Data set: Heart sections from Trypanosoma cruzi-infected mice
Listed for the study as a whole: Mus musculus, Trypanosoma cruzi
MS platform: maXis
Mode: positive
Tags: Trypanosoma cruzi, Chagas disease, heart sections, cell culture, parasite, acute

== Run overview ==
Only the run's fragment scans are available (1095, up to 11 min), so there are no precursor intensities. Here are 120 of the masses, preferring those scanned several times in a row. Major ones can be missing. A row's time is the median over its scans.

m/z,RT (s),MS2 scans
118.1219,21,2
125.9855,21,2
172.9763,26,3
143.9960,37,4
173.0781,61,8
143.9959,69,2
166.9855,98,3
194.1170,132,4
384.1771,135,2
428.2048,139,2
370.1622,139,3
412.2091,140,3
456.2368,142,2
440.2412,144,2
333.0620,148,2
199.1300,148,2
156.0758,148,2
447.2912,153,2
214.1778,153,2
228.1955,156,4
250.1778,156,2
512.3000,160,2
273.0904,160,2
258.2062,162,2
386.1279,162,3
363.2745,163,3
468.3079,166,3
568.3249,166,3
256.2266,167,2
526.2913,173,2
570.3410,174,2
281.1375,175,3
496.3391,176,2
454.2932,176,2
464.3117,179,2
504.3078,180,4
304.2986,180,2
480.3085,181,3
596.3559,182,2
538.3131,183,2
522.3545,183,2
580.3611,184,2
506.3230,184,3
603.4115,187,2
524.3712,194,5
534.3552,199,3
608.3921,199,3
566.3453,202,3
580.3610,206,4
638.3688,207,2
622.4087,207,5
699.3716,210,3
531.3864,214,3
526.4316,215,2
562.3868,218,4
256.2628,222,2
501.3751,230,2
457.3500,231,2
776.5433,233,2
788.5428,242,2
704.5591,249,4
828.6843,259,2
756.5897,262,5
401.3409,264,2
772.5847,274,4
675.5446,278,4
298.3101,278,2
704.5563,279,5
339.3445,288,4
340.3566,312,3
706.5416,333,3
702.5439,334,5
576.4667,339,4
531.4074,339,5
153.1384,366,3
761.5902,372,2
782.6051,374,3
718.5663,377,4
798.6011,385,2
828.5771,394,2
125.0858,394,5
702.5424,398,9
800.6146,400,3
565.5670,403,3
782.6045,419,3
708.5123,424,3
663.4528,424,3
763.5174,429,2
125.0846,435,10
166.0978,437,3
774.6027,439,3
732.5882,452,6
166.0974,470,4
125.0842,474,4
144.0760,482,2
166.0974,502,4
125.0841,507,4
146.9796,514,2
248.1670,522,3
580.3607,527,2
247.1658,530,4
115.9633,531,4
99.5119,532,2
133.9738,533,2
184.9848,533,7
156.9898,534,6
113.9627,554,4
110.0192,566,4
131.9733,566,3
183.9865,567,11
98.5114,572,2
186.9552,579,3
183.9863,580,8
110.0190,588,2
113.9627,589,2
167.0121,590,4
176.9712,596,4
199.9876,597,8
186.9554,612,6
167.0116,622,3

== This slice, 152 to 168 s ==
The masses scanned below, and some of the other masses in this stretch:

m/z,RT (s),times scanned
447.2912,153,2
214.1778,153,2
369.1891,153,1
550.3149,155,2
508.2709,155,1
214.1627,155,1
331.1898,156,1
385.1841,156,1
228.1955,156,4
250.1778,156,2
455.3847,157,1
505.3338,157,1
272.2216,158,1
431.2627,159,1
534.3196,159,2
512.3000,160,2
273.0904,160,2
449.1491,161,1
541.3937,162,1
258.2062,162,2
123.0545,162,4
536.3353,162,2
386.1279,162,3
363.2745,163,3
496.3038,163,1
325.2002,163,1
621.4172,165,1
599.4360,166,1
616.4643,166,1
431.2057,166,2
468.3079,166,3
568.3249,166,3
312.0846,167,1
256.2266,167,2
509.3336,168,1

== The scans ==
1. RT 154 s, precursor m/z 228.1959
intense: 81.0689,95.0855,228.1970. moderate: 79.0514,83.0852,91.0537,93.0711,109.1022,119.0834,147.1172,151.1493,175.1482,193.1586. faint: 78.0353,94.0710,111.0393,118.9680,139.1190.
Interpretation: Ion formula C13H26NO2+; adduct and structure open.
Fragment ions:
228.1970 = C13H26NO2+ precursor
193.1586 = C13H21O+ loss of H2O + NH3
175.1482 = C13H19+ loss of 2 H2O + NH3
147.1172 = C11H15+
119.0834 = C9H11+
95.0855 = C7H11+ loss of C6H15NO2
91.0537 = C7H7+
83.0852 = C6H11+ loss of C7H15NO2
81.0689 = C6H9+ loss of C7H17NO2

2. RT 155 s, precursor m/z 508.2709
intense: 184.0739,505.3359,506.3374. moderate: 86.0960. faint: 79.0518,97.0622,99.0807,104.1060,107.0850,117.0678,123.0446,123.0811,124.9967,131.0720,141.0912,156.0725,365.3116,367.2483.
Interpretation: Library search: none. No formula scored well. Small ions: 123.0811 C8H11O+, 86.0960 C5H12N+.

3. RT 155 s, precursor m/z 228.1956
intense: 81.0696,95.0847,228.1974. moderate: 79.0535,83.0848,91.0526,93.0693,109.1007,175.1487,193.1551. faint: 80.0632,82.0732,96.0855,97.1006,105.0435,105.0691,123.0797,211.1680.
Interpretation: Ion formula C13H26NO2+; adduct and structure open.
Fragment ions:
211.1680 = C13H23O2+ loss of NH3
175.1487 = C13H19+ loss of 2 H2O + NH3
123.0797 = C8H11O+
109.1007 = C8H13+ loss of C5H13NO2
105.0691 = C8H9+
97.1006 = C7H13+ loss of C6H13NO2
95.0847 = C7H11+ loss of C6H15NO2
93.0693 = C7H9+
91.0526 = C7H7+
83.0848 = C6H11+ loss of C7H15NO2
81.0696 = C6H9+ loss of C7H17NO2
79.0535 = C6H7+

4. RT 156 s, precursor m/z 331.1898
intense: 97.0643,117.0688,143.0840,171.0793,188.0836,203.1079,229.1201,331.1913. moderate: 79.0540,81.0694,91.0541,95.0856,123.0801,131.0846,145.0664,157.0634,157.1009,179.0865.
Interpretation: Ion C20H27O4+, likely [M+H]+ of C20H26O4; structure open.
Fragment ions:
331.1913 = C20H27O4+ precursor
229.1201 = C15H17O2+ loss of C5H10O2
171.0793 = C12H11O+ loss of C8H16O3
157.1009 = C12H13+ loss of C8H14O4
157.0634 = C11H9O+ loss of C9H18O3
143.0840 = C11H11+ loss of C9H16O4
131.0846 = C10H11+
123.0801 = C8H11O+
117.0688 = C9H9+
97.0643 = C6H9O+
95.0856 = C7H11+
91.0541 = C7H7+
81.0694 = C6H9+
79.0540 = C6H7+

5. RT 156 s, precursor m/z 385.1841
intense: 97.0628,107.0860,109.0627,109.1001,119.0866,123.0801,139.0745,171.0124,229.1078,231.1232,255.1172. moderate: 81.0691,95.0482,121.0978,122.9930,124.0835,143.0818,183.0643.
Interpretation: Best ion formula, uncertain: C17H30NaO8+. The call may need more than this one scan.
Fragment ions:
255.1172 = C11H20NaO5+ loss of C6H10O3
231.1232 = C11H19O5+ loss of C6H11NaO3
229.1078 = C11H17O5+ loss of C6H13NaO3
183.0643 = C9H11O4+
139.0745 = C8H11O2+
123.0801 = C8H11O+
109.1001 = C8H13+
107.0860 = C8H11+
95.0482 = C6H7O+
81.0691 = C6H9+

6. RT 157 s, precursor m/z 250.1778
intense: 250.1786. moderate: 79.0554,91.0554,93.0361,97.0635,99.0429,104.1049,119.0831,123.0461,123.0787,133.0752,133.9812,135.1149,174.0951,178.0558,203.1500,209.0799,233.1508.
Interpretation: Ion formula C13H25NNaO2+; adduct and structure open. Another ion of the same compound would help confirm this.

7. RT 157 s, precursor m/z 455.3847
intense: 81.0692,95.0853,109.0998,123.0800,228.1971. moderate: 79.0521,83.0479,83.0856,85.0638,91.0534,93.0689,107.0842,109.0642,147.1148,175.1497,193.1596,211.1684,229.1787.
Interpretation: [2M+H]+ of C13H25NO2; a weak lead is 13-aminotridec-8-enoic acid, NCCCCC=CCCCCCCC(=O)O or something close to it. Class: Fatty Acyls. Another ion of the same compound would help confirm this.
Fragment ions:
229.1787 = C13H25O3+
211.1684 = C13H23O2+
147.1148 = C11H15+
123.0800 = C8H11O+
109.0998 = C8H13+
109.0642 = C7H9O+
107.0842 = C8H11+
95.0853 = C7H11+
93.0689 = C7H9+
91.0534 = C7H7+
85.0638 = C5H9O+
83.0856 = C6H11+
83.0479 = C5H7O+
81.0692 = C6H9+
79.0521 = C6H7+

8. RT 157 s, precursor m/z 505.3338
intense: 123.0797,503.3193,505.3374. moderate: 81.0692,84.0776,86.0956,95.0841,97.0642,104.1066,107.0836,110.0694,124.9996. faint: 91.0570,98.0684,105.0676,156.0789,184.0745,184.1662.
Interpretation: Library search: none. No formula scored well. Small ions: 104.1066 C5H14NO+, 86.0956 C5H12N+.

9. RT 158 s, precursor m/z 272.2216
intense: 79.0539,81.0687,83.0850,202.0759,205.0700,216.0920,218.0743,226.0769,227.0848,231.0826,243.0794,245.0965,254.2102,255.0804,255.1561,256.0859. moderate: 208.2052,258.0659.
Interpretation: Best ion formula, uncertain: C15H30NO3+. Much of the strong signal is not assigned to this ion.

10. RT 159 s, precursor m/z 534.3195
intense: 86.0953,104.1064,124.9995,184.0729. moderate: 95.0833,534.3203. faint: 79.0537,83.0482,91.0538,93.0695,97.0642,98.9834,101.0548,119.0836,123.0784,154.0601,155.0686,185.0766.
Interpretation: Tentatively the lipid PC 18:2 (C26H48NO8P, [M+H]+).
Fragment ions:
534.3203 = C26H49NO8P+ precursor
123.0784 = C8H11O+
104.1064 = C5H14NO+
98.9834 = H4O4P+
97.0642 = C6H9O+
95.0833 = C7H11+
93.0695 = C7H9+
86.0953 = C5H12N+
83.0482 = C5H7O+

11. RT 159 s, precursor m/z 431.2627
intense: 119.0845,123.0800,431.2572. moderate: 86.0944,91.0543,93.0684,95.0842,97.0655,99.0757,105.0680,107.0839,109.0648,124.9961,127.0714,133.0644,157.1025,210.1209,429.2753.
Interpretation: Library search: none. No formula scored well. Small ions: 97.0655 C6H9O+, 91.0543 C7H7+, 86.0944 C5H12N+.

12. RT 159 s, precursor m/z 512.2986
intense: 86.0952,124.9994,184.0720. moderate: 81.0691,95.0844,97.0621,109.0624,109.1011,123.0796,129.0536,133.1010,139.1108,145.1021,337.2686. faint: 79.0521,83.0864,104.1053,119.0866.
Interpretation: Tentatively the lipid PC 15:0;O (C23H46NO9P, [M+H]+).
Fragment ions:
337.2686 = C21H37O3+
139.1108 = C9H15O+
133.1010 = C10H13+
129.0536 = C6H9O3+
123.0796 = C8H11O+
109.1011 = C8H13+
104.1053 = C5H14NO+
95.0844 = C7H11+
86.0952 = C5H12N+
83.0864 = C6H11+
81.0691 = C6H9+

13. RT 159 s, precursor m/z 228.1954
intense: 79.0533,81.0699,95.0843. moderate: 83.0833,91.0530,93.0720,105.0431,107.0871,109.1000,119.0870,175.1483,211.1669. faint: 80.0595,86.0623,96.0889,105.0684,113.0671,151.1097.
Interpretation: Elutes with scan 7, and the two masses fit one molecule, C13H25NO2, as [2M+H]+ there and [M+H]+ here. The ion is then C13H26NO2+.
Fragment ions:
211.1669 = C13H23O2+ loss of NH3
175.1483 = C13H19+ loss of 2 H2O + NH3
151.1097 = C10H15O+
109.1000 = C8H13+ loss of C5H13NO2
105.0684 = C8H9+
95.0843 = C7H11+ loss of C6H15NO2
91.0530 = C7H7+
81.0699 = C6H9+ loss of C7H17NO2
79.0533 = C6H7+

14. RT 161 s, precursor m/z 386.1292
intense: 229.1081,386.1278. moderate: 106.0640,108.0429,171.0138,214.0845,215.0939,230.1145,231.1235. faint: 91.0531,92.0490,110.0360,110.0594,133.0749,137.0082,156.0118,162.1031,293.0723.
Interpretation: Ion C18H20N5O3S+, likely [M+H]+ of C18H19N5O3S; structure open.
Fragment ions:
386.1278 = C18H20N5O3S+ precursor
293.0723 = C17H13N2OS+ loss of CH7N3O2
231.1235 = C12H15N4O+ loss of C6H5NO2S
215.0939 = C8H15N4OS+ loss of C10H5NO2
214.0845 = C13H12NO2+ loss of C5H8N4OS
156.0118 = C6H6NO2S+
137.0082 = C4HN4O2+
133.0749 = C8H9N2+
110.0594 = C6H8NO+
108.0429 = C6H6NO+
106.0640 = C7H8N+
92.0490 = C6H6N+
91.0531 = C7H7+
Chance of each structure for C18H19N5O3S [M+H]+:
COc1cc(NS(=O)(=O)c2ccc(N)cc2)nc(N(C)c2ccccc2)n1 (in silico): 0.10
other: 0.90

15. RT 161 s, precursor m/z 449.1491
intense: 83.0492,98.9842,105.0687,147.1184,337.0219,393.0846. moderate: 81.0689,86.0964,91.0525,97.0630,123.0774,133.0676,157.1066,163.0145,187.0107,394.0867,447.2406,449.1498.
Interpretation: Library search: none. Ranked ion formulas (unconfirmed): C20H25N4O6S+, score 0.16. Precursor loses C4H8 to 393.0846. Small ions: 86.0964 C5H12N+.

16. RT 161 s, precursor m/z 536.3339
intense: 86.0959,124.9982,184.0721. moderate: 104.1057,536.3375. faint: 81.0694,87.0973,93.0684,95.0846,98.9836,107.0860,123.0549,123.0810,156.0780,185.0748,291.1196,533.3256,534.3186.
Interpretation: Ion C26H51NO8P+, likely [M+H]+ of C26H50NO8P; structure open. Class: Glycerophospholipids.
Fragment ions:
536.3375 = C26H51NO8P+ precursor
156.0780 = C4H15NO3P+
123.0810 = C8H11O+
107.0860 = C8H11+
104.1057 = C5H14NO+
98.9836 = H4O4P+
95.0846 = C7H11+
86.0959 = C5H12N+

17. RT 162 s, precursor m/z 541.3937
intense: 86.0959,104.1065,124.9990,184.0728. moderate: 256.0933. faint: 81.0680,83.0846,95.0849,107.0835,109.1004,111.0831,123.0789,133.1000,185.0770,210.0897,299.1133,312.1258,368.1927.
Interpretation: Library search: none. No formula scored well. Small ions: 104.1065 C5H14NO+, 86.0959 C5H12N+.

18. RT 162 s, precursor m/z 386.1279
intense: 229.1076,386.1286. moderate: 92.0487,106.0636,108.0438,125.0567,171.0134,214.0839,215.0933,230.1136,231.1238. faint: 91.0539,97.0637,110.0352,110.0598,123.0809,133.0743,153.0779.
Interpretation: Ion C18H20N5O3S+, likely [M+H]+ of C18H19N5O3S; structure open.
Fragment ions:
386.1286 = C18H20N5O3S+ precursor
231.1238 = C12H15N4O+ loss of C6H5NO2S
229.1076 = C12H13N4O+ loss of C6H7NO2S
214.0839 = C13H12NO2+ loss of C5H8N4OS
133.0743 = C8H9N2+
123.0809 = C8H11O+
110.0598 = C6H8NO+
110.0352 = C4H4N3O+
108.0438 = C6H6NO+
106.0636 = C7H8N+
97.0637 = C6H9O+
92.0487 = C6H6N+
91.0539 = C7H7+

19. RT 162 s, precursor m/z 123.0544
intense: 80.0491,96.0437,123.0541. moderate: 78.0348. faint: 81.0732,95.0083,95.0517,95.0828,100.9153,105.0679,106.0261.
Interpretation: Likely Nicotinamide, NC(=O)c1cccnc1 (C6H6N2O, [M+H]+). Class: Pyridines and derivatives.
Fragment ions:
123.0541 = C6H7N2O+ precursor
96.0437 = C5H6NO+ loss of HCN
80.0491 = C5H6N+ loss of HNCO
78.0348 = C5H4N+ loss of CH3NO
Chance of each structure for C6H6N2O [M+H]+:
Nicotinamide, NC(=O)c1cccnc1: 0.87
other: 0.13

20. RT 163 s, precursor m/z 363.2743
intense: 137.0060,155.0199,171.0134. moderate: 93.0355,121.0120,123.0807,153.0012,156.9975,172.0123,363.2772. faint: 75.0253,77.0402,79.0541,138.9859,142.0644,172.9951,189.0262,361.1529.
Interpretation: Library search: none. No formula scored well. Small ions: 142.0644 C10H8N+, 79.0541 C6H7+.

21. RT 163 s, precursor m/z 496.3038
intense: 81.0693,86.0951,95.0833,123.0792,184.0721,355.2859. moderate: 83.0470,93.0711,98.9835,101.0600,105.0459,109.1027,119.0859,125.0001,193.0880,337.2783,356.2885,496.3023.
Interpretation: Best ion formula, uncertain: C23H47NO8P+. Another ion of the same compound would help confirm this.
Fragment ions:
496.3023 = C23H47NO8P+ precursor
123.0792 = C8H11O+
119.0859 = C9H11+
101.0600 = C5H9O2+
98.9835 = H4O4P+
95.0833 = C7H11+
86.0951 = C5H12N+
81.0693 = C6H9+

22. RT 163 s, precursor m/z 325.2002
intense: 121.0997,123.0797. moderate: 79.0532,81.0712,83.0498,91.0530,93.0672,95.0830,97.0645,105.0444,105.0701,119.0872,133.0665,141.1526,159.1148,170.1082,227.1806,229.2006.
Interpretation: Best ion formula, uncertain: C18H29O5+.
Fragment ions:
159.1148 = C12H15+ loss of C6H14O5
123.0797 = C8H11O+
121.0997 = C9H13+
105.0701 = C8H9+
97.0645 = C6H9O+
91.0530 = C7H7+
83.0498 = C5H7O+
79.0532 = C6H7+

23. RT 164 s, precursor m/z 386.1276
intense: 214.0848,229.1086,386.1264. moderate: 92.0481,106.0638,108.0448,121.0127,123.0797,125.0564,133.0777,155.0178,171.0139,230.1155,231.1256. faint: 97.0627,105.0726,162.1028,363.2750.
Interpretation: Best ion formula, uncertain: C18H20N5O3S+.
Fragment ions:
386.1264 = C18H20N5O3S+ precursor
230.1155 = C14H16NO2+ loss of C4H4N4OS
214.0848 = C13H12NO2+ loss of C5H8N4OS
155.0178 = C4H3N4O3+
133.0777 = C5H13N2S+
123.0797 = C8H11O+
121.0127 = C4HN4O+
108.0448 = C6H6NO+
106.0638 = C7H8N+
105.0726 = C5H13S+
92.0481 = C6H6N+

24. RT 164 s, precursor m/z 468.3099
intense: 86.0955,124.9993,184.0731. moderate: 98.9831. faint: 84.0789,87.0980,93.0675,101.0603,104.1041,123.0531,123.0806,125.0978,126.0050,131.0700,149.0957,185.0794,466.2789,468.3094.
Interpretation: Tentative: LPC 14:0 (C22H46NO7P, [M+H]+). (lysophosphatidylcholine).
Fragment ions:
468.3094 = C22H47NO7P+ precursor
98.9831 = H4O4P+
86.0955 = C5H12N+

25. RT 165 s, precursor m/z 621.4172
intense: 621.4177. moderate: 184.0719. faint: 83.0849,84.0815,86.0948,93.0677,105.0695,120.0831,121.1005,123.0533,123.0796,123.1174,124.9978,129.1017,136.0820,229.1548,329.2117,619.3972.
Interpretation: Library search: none. No formula scored well. Small ions: 123.1174 C9H15+, 105.0695 C8H9+, 86.0948 C5H12N+, 84.0815 C5H10N+, 83.0849 C6H11+.

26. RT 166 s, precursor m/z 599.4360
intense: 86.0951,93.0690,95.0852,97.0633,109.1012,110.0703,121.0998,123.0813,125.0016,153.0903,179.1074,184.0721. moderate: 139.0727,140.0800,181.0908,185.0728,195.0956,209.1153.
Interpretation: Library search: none. No formula scored well. Small ions: 123.0813 C8H11O+, 109.1012 C8H13+, 95.0852 C7H11+, 86.0951 C5H12N+.

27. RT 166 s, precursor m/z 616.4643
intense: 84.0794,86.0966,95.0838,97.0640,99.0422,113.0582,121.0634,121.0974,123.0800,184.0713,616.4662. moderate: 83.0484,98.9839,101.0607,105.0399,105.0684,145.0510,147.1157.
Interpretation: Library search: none. No formula scored well. Small ions: 101.0607 C5H9O2+, 86.0966 C5H12N+, 84.0794 C5H10N+.

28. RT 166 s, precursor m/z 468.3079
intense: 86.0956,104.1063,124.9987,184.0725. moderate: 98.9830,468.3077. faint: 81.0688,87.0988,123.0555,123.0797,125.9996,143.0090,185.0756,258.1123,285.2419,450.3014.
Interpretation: Level 3: LPC 14:0 | C22H46NO7P | [M+H]+.
Fragment ions:
468.3077 = C22H47NO7P+ precursor
285.2419 = C17H33O3+ loss of C5H14NO4P
143.0090 = C2H8O5P+
123.0797 = C8H11O+
104.1063 = C5H14NO+
98.9830 = H4O4P+
86.0956 = C5H12N+

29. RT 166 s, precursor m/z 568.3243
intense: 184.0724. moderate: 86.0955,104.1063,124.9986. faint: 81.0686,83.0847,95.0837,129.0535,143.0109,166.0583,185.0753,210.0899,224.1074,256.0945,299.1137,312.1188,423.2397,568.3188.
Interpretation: Tentatively the lipid PC 18:1;O2 (C26H50NO10P, [M+H]+).
Fragment ions:
568.3188 = C26H51NO10P+ precursor
104.1063 = C5H14NO+
86.0955 = C5H12N+

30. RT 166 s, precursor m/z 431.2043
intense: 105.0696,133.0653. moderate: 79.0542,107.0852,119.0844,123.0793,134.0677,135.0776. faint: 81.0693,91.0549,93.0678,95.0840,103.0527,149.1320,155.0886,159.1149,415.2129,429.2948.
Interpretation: Best ion formula, uncertain: C22H32NaO7+. This scan alone may not settle the call.
Fragment ions:
149.1320 = C11H17+
135.0776 = C7H12NaO+
133.0653 = C9H9O+
123.0793 = C8H11O+
119.0844 = C9H11+
107.0852 = C8H11+
105.0696 = C8H9+
91.0549 = C7H7+
81.0693 = C6H9+
79.0542 = C6H7+

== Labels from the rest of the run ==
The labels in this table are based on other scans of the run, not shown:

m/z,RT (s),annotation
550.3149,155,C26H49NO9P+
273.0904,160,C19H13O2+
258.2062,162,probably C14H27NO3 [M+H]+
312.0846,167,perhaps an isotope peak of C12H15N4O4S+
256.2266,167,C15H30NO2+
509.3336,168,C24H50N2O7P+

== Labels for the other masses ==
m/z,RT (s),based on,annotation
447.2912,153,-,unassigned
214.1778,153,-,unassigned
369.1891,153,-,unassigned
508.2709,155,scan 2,unassigned
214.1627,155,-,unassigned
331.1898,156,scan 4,probably C20H26O4 [M+H]+
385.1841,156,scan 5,tentatively C17H30NaO8+
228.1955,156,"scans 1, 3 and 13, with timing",probably [M+H]+ of the molecule that gives 455.3847 (tentatively 13-aminotridec-8-enoic acid or an isomer)
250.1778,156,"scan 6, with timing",probably [M+Na]+ of the molecule that gives 455.3847 (tentatively 13-aminotridec-8-enoic acid or an isomer)
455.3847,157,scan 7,"tentatively 13-aminotridec-8-enoic acid or an isomer, C13H25NO2 [2M+H]+"
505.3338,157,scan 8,unassigned
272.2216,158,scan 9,tentatively C15H30NO3+ (the spectrum may be mixed)
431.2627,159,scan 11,unassigned
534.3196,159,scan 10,"tentatively PC 18:2, C26H48NO8P [M+H]+"
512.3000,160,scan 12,"tentatively PC 15:0;O, C23H46NO9P [M+H]+"
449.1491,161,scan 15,unassigned
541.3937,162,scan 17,unassigned
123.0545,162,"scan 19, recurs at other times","likely Nicotinamide, C6H6N2O [M+H]+ (perhaps background, or a peak's tail)"
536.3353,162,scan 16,probably C26H50NO8P [M+H]+
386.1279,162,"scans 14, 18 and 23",probably C18H19N5O3S [M+H]+
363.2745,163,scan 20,unassigned
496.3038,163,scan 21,tentatively C23H47NO8P+
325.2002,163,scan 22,tentatively C18H29O5+
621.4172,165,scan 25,unassigned
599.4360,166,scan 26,unassigned
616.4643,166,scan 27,unassigned
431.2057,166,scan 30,tentatively C22H32NaO7+
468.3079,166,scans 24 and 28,"LPC 14:0, C22H46NO7P [M+H]+"
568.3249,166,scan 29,"tentatively PC 18:1;O2, C26H50NO10P [M+H]+"

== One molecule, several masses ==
- At 157 s, 3 masses probably come from one molecule, tentatively 13-aminotridec-8-enoic acid or an isomer (C13H25NO2): 455.3847 [2M+H]+, 228.1955 [M+H]+ and 250.1778 [M+Na]+.